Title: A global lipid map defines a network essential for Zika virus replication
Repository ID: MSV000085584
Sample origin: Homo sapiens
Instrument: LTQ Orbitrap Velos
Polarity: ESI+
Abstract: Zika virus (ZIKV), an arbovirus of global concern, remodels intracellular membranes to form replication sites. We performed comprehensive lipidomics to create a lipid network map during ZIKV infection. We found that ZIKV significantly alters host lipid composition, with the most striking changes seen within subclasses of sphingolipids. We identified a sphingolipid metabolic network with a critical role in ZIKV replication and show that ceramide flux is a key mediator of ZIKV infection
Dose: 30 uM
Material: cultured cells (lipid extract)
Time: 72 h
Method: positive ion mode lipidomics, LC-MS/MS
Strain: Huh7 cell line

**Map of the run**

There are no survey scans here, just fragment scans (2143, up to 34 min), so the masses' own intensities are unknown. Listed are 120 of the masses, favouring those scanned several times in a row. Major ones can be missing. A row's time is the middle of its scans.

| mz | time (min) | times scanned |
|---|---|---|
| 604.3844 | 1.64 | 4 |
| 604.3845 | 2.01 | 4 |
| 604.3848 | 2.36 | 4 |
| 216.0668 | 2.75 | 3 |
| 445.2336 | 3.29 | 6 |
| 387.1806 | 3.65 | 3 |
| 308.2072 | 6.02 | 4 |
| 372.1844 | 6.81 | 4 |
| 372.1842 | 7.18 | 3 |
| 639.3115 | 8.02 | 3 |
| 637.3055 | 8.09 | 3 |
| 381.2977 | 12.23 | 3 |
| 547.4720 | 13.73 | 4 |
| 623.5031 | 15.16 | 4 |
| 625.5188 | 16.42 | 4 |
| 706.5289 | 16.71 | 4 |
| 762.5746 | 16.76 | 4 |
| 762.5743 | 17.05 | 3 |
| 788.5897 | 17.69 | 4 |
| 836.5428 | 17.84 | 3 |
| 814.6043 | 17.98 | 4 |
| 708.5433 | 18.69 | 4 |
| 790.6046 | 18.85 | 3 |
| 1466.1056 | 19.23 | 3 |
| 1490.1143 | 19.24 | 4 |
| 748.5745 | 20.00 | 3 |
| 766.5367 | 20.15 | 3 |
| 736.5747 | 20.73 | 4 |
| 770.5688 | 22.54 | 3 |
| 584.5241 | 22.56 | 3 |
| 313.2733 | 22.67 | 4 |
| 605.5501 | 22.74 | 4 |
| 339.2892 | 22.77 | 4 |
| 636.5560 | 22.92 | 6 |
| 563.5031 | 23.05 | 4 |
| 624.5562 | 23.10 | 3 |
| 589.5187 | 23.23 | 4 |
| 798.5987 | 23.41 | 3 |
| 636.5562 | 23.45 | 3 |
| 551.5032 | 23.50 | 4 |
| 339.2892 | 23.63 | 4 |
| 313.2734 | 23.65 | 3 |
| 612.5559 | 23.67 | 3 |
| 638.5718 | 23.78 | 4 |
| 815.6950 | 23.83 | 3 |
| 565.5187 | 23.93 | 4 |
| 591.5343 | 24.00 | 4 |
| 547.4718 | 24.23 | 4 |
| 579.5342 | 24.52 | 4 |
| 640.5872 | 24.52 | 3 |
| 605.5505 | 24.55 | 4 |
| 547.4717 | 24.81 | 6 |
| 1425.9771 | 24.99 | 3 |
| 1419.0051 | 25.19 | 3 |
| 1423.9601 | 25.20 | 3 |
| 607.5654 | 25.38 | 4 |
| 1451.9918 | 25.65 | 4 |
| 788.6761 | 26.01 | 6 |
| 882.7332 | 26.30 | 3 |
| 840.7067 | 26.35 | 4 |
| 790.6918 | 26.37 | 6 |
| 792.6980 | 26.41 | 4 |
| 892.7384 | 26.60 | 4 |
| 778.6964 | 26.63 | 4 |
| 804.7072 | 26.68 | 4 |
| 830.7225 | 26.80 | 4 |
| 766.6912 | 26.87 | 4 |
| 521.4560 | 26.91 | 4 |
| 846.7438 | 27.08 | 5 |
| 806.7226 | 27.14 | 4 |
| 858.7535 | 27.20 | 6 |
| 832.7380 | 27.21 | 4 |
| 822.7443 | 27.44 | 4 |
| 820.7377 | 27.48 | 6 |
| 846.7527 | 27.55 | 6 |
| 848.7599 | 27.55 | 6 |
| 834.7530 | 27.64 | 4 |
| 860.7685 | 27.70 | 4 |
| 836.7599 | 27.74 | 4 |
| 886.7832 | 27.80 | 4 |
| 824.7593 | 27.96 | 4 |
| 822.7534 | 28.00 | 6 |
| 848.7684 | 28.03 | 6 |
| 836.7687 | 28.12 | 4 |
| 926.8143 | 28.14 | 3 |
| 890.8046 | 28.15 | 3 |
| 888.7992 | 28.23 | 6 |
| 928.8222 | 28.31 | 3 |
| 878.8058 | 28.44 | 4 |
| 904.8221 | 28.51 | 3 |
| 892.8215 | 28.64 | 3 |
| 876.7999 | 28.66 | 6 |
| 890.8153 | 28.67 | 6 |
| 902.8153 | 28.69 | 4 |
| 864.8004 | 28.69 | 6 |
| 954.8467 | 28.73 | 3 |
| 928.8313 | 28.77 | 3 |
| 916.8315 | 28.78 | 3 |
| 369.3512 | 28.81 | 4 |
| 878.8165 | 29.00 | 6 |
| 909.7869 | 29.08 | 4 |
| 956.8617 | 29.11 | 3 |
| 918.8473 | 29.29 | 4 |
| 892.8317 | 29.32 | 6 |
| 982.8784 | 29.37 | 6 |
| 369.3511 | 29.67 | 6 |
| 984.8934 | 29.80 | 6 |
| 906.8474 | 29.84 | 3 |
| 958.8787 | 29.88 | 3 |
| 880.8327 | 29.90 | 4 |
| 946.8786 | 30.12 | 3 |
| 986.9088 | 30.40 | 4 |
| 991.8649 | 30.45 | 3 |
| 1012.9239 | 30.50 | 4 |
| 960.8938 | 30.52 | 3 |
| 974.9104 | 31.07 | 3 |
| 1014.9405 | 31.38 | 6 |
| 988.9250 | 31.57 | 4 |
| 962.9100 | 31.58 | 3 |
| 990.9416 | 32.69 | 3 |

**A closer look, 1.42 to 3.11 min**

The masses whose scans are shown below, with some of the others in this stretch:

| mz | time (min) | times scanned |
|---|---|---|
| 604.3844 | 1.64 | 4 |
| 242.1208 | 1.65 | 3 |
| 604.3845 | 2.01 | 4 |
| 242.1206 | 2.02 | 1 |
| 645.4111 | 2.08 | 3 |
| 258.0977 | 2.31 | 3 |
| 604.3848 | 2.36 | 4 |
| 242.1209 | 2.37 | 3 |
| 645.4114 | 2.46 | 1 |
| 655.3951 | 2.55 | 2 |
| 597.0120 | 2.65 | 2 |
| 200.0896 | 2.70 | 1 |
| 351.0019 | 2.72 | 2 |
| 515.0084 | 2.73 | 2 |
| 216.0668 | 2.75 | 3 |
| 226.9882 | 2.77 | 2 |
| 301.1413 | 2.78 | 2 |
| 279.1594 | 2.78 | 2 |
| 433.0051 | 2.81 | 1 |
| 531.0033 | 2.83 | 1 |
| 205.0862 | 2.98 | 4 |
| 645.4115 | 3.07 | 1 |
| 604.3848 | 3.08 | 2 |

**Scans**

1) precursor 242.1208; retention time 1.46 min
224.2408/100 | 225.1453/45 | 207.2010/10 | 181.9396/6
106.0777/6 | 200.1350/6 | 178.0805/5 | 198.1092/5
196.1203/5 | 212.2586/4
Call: Best ion formula, uncertain: C12H20NO2S+. This scan alone may not settle the call. Much of the strong signal is not assigned to this ion.

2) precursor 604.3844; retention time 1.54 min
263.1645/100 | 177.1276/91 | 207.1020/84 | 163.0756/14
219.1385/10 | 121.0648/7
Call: Likely Cc1cc(CCC(=O)OCCOCCOCCOC(=O)CCc2cc(C)c(O)c(C(C)(C)C)c2)cc(C(C)(C)C)c1O (C34H50O8, [M+NH4]+). Class: Benzene and substituted derivatives.
Possible structures for C34H50O8 [M+NH4]+ (probability): Cc1cc(CCC(=O)OCCOCCOCCOC(=O)CCc2cc(C)c(O)c(C(C)(C)C)c2)cc(C(C)(C)C)c1O, p=0.82; other, p=0.18
Peak assignments: m/z 263.1645 C16H23O3+ (piece *CCOC(=O)CCc1cc(C)c(O)c(C(C)(C)C)c1); m/z 219.1385 C14H19O2+ (piece *C(=O)CCc1cc(C)c(O)c(C(C)(C)C)c1); m/z 207.1020 C12H15O3+; m/z 177.1276 C12H17O+ (piece *Cc1cc(C)c(O)c(C(C)(C)C)c1); m/z 163.0756 C10H11O2+; m/z 121.0648 C8H9O+

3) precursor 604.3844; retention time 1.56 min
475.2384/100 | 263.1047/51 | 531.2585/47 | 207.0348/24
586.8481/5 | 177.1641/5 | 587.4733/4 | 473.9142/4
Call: Composition C34H54NO8+; not identified further. This scan alone may not settle the call. Much of the strong signal is not assigned to this ion.

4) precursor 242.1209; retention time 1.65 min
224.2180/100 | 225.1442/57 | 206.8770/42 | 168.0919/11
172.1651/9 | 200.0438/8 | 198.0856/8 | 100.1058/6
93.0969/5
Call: Best ion formula, uncertain: C12H20NO2S+. This scan alone may not settle the call. Much of the strong signal is not assigned to this ion.

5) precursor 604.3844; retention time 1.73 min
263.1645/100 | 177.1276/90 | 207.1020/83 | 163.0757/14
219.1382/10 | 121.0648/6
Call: Likely Cc1cc(CCC(=O)OCCOCCOCCOC(=O)CCc2cc(C)c(O)c(C(C)(C)C)c2)cc(C(C)(C)C)c1O (C34H50O8, [M+NH4]+). Class: Benzene and substituted derivatives.
Possible structures for C34H50O8 [M+NH4]+ (probability): Cc1cc(CCC(=O)OCCOCCOCCOC(=O)CCc2cc(C)c(O)c(C(C)(C)C)c2)cc(C(C)(C)C)c1O, p=0.83; other, p=0.17
Peak assignments: m/z 263.1645 C16H23O3+ (piece *CCOC(=O)CCc1cc(C)c(O)c(C(C)(C)C)c1); m/z 219.1382 C14H19O2+ (piece *C(=O)CCc1cc(C)c(O)c(C(C)(C)C)c1); m/z 207.1020 C12H15O3+; m/z 177.1276 C12H17O+ (piece *Cc1cc(C)c(O)c(C(C)(C)C)c1); m/z 163.0757 C10H11O2+; m/z 121.0648 C8H9O+

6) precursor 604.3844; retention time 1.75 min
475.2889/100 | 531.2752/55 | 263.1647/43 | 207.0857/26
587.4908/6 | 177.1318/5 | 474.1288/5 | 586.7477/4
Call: Best ion formula, uncertain: C34H54NO8+.

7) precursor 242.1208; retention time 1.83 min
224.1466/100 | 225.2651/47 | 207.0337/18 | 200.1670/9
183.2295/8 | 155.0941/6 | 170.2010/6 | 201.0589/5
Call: Best ion formula, uncertain: C12H20NO2S+. This scan alone may not settle the call. Much of the strong signal is not assigned to this ion.

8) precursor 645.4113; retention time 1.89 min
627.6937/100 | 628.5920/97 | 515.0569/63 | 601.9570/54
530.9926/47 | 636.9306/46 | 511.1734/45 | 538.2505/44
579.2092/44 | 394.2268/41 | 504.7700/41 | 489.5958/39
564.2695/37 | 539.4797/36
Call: Best ion formula, uncertain: C36H57N2O8+. Another ion of the same compound would help confirm this. Much of the strong signal is not assigned to this ion.

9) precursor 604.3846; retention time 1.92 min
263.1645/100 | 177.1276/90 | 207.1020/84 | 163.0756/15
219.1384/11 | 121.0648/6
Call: Likely Cc1cc(CCC(=O)OCCOCCOCCOC(=O)CCc2cc(C)c(O)c(C(C)(C)C)c2)cc(C(C)(C)C)c1O (C34H50O8, [M+NH4]+).
Possible structures for C34H50O8 [M+NH4]+ (probability): Cc1cc(CCC(=O)OCCOCCOCCOC(=O)CCc2cc(C)c(O)c(C(C)(C)C)c2)cc(C(C)(C)C)c1O, p=0.83; other, p=0.17
Peak assignments: m/z 263.1645 C16H23O3+ (piece *CCOC(=O)CCc1cc(C)c(O)c(C(C)(C)C)c1); m/z 219.1384 C14H19O2+ (piece *C(=O)CCc1cc(C)c(O)c(C(C)(C)C)c1); m/z 207.1020 C12H15O3+; m/z 177.1276 C12H17O+ (piece *Cc1cc(C)c(O)c(C(C)(C)C)c1); m/z 163.0756 C10H11O2+; m/z 121.0648 C8H9O+

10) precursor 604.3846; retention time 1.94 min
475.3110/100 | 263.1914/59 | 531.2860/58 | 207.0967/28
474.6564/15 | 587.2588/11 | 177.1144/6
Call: Composition C34H54NO8+; not identified further. This scan alone may not settle the call.

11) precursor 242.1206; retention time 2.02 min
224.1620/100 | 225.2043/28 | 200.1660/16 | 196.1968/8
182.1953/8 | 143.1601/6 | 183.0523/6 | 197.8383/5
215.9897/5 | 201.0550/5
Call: Best ion formula, uncertain: C12H20NO2S+. This scan alone may not settle the call. Much of the strong signal is not assigned to this ion.

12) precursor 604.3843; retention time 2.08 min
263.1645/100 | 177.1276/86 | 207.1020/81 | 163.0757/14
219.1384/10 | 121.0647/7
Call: Likely Cc1cc(CCC(=O)OCCOCCOCCOC(=O)CCc2cc(C)c(O)c(C(C)(C)C)c2)cc(C(C)(C)C)c1O (C34H50O8, [M+NH4]+). Class: Benzene and substituted derivatives.
Possible structures for C34H50O8 [M+NH4]+ (probability): Cc1cc(CCC(=O)OCCOCCOCCOC(=O)CCc2cc(C)c(O)c(C(C)(C)C)c2)cc(C(C)(C)C)c1O, p=0.83; other, p=0.17
Peak assignments: m/z 263.1645 C16H23O3+ (piece *CCOC(=O)CCc1cc(C)c(O)c(C(C)(C)C)c1); m/z 219.1384 C14H19O2+ (piece *C(=O)CCc1cc(C)c(O)c(C(C)(C)C)c1); m/z 207.1020 C12H15O3+; m/z 177.1276 C12H17O+ (piece *Cc1cc(C)c(O)c(C(C)(C)C)c1); m/z 163.0757 C10H11O2+; m/z 121.0647 C8H9O+

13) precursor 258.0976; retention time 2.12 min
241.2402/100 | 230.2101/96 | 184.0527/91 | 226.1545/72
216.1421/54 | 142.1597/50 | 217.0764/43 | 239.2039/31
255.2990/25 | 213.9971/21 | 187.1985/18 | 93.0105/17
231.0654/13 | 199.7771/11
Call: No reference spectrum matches. Formula: undetermined.

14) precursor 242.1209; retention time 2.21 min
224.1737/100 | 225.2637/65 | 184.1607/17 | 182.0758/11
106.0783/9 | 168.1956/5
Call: Best ion formula, uncertain: C12H20NO2S+. This scan alone may not settle the call. Much of the strong signal is not assigned to this ion.

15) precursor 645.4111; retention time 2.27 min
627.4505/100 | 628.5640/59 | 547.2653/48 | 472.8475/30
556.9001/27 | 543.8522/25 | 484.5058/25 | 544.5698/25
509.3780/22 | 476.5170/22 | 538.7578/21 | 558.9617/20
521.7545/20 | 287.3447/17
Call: Composition C36H57N2O8+; not identified further. Another ion of the same compound would help confirm this. Much of the strong signal is not assigned to this ion.

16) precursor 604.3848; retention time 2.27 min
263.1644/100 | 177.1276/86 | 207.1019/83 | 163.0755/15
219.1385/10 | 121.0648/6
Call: Likely Cc1cc(CCC(=O)OCCOCCOCCOC(=O)CCc2cc(C)c(O)c(C(C)(C)C)c2)cc(C(C)(C)C)c1O (C34H50O8, [M+NH4]+). Class: Benzene and substituted derivatives.
Possible structures for C34H50O8 [M+NH4]+ (probability): Cc1cc(CCC(=O)OCCOCCOCCOC(=O)CCc2cc(C)c(O)c(C(C)(C)C)c2)cc(C(C)(C)C)c1O, p=0.83; other, p=0.17
Peak assignments: m/z 263.1644 C16H23O3+ (piece *CCOC(=O)CCc1cc(C)c(O)c(C(C)(C)C)c1); m/z 219.1385 C14H19O2+ (piece *C(=O)CCc1cc(C)c(O)c(C(C)(C)C)c1); m/z 207.1019 C12H15O3+; m/z 177.1276 C12H17O+ (piece *Cc1cc(C)c(O)c(C(C)(C)C)c1); m/z 163.0755 C10H11O2+; m/z 121.0648 C8H9O+

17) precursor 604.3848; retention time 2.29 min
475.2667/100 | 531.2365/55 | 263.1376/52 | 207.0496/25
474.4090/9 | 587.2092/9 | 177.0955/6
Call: Composition C34H54NO8+; not identified further. This scan alone may not settle the call.

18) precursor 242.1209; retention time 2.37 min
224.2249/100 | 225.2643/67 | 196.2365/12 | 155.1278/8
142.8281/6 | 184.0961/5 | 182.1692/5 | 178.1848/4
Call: Best ion formula, uncertain: C12H20NO2S+. This scan alone may not settle the call. Much of the strong signal is not assigned to this ion.

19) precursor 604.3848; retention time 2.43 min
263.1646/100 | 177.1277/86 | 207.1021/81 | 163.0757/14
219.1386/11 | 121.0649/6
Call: Likely Cc1cc(CCC(=O)OCCOCCOCCOC(=O)CCc2cc(C)c(O)c(C(C)(C)C)c2)cc(C(C)(C)C)c1O (C34H50O8, [M+NH4]+). Class: Benzene and substituted derivatives.
Possible structures for C34H50O8 [M+NH4]+ (probability): Cc1cc(CCC(=O)OCCOCCOCCOC(=O)CCc2cc(C)c(O)c(C(C)(C)C)c2)cc(C(C)(C)C)c1O, p=0.83; other, p=0.17
Peak assignments: m/z 263.1646 C16H23O3+ (piece *CCOC(=O)CCc1cc(C)c(O)c(C(C)(C)C)c1); m/z 219.1386 C14H19O2+ (piece *C(=O)CCc1cc(C)c(O)c(C(C)(C)C)c1); m/z 207.1021 C12H15O3+; m/z 177.1277 C12H17O+ (piece *Cc1cc(C)c(O)c(C(C)(C)C)c1); m/z 163.0757 C10H11O2+; m/z 121.0649 C8H9O+

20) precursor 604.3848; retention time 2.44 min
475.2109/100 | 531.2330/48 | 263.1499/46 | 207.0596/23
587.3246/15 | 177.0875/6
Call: Composition C34H54NO8+; not identified further. This scan alone may not settle the call. Much of the strong signal is not assigned to this ion.

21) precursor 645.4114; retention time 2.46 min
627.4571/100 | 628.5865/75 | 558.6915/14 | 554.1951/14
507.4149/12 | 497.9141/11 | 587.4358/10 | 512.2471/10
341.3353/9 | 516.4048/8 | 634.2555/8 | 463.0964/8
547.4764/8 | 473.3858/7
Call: Composition C36H57N2O8+; not identified further. Another ion of the same compound would help confirm this. Much of the strong signal is not assigned to this ion.

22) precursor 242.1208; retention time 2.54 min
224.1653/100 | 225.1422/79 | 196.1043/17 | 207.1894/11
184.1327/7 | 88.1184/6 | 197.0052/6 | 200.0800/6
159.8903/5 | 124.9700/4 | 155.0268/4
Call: Best ion formula, uncertain: C12H20NO2S+. This scan alone may not settle the call. Much of the strong signal is not assigned to this ion.

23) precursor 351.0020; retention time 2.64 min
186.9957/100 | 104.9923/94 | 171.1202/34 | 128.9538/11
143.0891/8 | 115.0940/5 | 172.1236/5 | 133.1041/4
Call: Probably not a sample metabolite as such: salt cluster ion, C8H12O8Na5+. This scan alone may not settle the call.

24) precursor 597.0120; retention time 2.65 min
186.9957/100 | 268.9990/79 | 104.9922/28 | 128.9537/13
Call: Probably not a sample metabolite as such: salt cluster ion, C14H21O14Na8+.

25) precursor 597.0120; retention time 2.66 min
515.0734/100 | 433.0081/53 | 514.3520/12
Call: Probably not a sample metabolite as such: salt cluster ion, C14H21O14Na8+. This scan alone may not settle the call.

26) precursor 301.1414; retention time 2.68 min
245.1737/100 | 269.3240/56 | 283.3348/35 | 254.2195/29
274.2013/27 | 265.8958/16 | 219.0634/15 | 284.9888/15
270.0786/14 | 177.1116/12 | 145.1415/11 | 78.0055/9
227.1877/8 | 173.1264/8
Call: Composition C16H22NaO4+; not identified further. Another ion of the same compound would help confirm this. Much of the strong signal is not assigned to this ion.

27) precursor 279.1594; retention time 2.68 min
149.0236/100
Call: Ion C16H23O4+, likely [M+H]+ of C16H22O4; structure open. Class: Benzene and substituted derivatives.
Peak assignments: m/z 149.0236 C8H5O3+

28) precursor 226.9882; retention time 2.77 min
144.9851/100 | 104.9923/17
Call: Probably not a sample metabolite as such: salt cluster ion, C4H7O5Na4+.

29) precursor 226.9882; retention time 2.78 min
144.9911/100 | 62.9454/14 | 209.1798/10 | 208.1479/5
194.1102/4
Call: Probably not a sample metabolite as such: salt cluster ion, C4H7O5Na4+. This scan alone may not settle the call.

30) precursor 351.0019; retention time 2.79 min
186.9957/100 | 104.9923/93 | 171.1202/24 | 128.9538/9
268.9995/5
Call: Probably not a sample metabolite as such: salt cluster ion, C8H12O8Na5+. This scan alone may not settle the call.

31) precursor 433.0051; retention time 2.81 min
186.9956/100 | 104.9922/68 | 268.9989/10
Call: Probably not a sample metabolite as such: salt cluster ion, C10H15O10Na6+.

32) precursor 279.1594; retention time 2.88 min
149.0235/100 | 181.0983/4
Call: Ion C16H23O4+, likely [M+H]+ of C16H22O4; structure open. Class: Benzene and substituted derivatives.
Possible structures for C16H22O4 [M+H]+ (probability): Dibutyl phthalate, CCCCOC(=O)c1ccccc1C(=O)OCCCC, p=0.29; Diisobutyl phthalate, CC(C)COC(=O)c1ccccc1C(=O)OCC(C)C, p=0.05; Octyl hydrogen phthalate, CCCCCCCCOC(=O)c1ccccc1C(=O)O, p=0.05; other, p=0.61
Peak assignments: m/z 149.0235 C8H5O3+

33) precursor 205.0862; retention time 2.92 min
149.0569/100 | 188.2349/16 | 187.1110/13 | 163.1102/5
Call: Reads as siloxane background ion. This scan alone may not settle the call.

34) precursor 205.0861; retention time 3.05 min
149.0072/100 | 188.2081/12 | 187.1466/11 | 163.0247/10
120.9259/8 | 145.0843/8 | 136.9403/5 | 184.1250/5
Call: Reads as inorganic or metal-containing ion. This scan alone may not settle the call.

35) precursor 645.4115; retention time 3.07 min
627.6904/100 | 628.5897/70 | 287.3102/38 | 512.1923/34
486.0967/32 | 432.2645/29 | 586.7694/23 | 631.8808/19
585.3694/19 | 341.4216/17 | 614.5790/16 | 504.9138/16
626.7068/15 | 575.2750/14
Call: Best ion formula, uncertain: C36H57N2O8+. Another ion of the same compound would help confirm this. Much of the strong signal is not assigned to this ion.

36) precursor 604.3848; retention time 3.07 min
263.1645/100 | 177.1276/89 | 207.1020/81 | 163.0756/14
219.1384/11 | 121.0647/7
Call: Likely Cc1cc(CCC(=O)OCCOCCOCCOC(=O)CCc2cc(C)c(O)c(C(C)(C)C)c2)cc(C(C)(C)C)c1O (C34H50O8, [M+NH4]+). Class: Benzene and substituted derivatives.
Possible structures for C34H50O8 [M+NH4]+ (probability): Cc1cc(CCC(=O)OCCOCCOCCOC(=O)CCc2cc(C)c(O)c(C(C)(C)C)c2)cc(C(C)(C)C)c1O, p=0.83; other, p=0.17
Peak assignments: m/z 263.1645 C16H23O3+ (piece *CCOC(=O)CCc1cc(C)c(O)c(C(C)(C)C)c1); m/z 219.1384 C14H19O2+ (piece *C(=O)CCc1cc(C)c(O)c(C(C)(C)C)c1); m/z 207.1020 C12H15O3+; m/z 177.1276 C12H17O+ (piece *Cc1cc(C)c(O)c(C(C)(C)C)c1); m/z 163.0756 C10H11O2+; m/z 121.0647 C8H9O+

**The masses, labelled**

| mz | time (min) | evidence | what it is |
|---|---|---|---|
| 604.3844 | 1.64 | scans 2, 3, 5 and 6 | likely Cc1cc(CCC(=O)OCCOCCOCCOC(=O)CCc2cc(C)c(O)c(C(C)(C)C)c2)cc(C(C)(C)C)c1O, C34H50O8 [M+NH4]+, usually a lab contaminant |
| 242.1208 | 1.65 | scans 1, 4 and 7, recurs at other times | tentatively C12H20NO2S+ (the spectrum may be mixed) (perhaps background, or a peak's tail) |
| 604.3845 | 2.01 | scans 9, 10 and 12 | likely Cc1cc(CCC(=O)OCCOCCOCCOC(=O)CCc2cc(C)c(O)c(C(C)(C)C)c2)cc(C(C)(C)C)c1O, C34H50O8 [M+NH4]+, usually a lab contaminant |
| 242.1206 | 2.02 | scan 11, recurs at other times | tentatively C12H20NO2S+ (the spectrum may be mixed) (perhaps background, or a peak's tail) |
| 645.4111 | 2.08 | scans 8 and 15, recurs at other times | tentatively C36H57N2O8+ (the spectrum may be mixed) (perhaps background, or a peak's tail) |
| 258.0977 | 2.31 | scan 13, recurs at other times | unassigned (perhaps background, or a peak's tail) |
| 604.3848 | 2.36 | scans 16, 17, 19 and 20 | likely Cc1cc(CCC(=O)OCCOCCOCCOC(=O)CCc2cc(C)c(O)c(C(C)(C)C)c2)cc(C(C)(C)C)c1O, C34H50O8 [M+NH4]+, usually a lab contaminant |
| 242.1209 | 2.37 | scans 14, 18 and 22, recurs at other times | tentatively C12H20NO2S+ (the spectrum may be mixed) (perhaps background, or a peak's tail) |
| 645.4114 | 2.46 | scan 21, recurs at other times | probably C36H57N2O8+ (the spectrum may be mixed) (perhaps background, or a peak's tail) |
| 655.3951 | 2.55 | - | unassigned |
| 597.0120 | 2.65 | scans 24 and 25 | probably a salt cluster ion |
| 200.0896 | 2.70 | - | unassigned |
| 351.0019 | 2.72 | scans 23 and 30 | probably a salt cluster ion |
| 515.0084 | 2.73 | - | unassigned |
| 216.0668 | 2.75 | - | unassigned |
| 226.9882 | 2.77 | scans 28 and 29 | probably a salt cluster ion |
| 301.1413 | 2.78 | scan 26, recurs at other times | probably C16H22NaO4+ (the spectrum may be mixed) (perhaps background, or a peak's tail) |
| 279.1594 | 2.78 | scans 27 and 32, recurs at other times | probably C16H22O4 [M+H]+ (perhaps background, or a peak's tail) |
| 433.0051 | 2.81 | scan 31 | probably a salt cluster ion |
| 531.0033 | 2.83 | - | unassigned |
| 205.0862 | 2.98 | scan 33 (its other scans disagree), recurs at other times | probably a siloxane background ion (perhaps background, or a peak's tail) |
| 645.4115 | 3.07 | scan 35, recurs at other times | tentatively C36H57N2O8+ (the spectrum may be mixed) (perhaps background, or a peak's tail) |
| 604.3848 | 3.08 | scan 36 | likely Cc1cc(CCC(=O)OCCOCCOCCOC(=O)CCc2cc(C)c(O)c(C(C)(C)C)c2)cc(C(C)(C)C)c1O, C34H50O8 [M+NH4]+, usually a lab contaminant |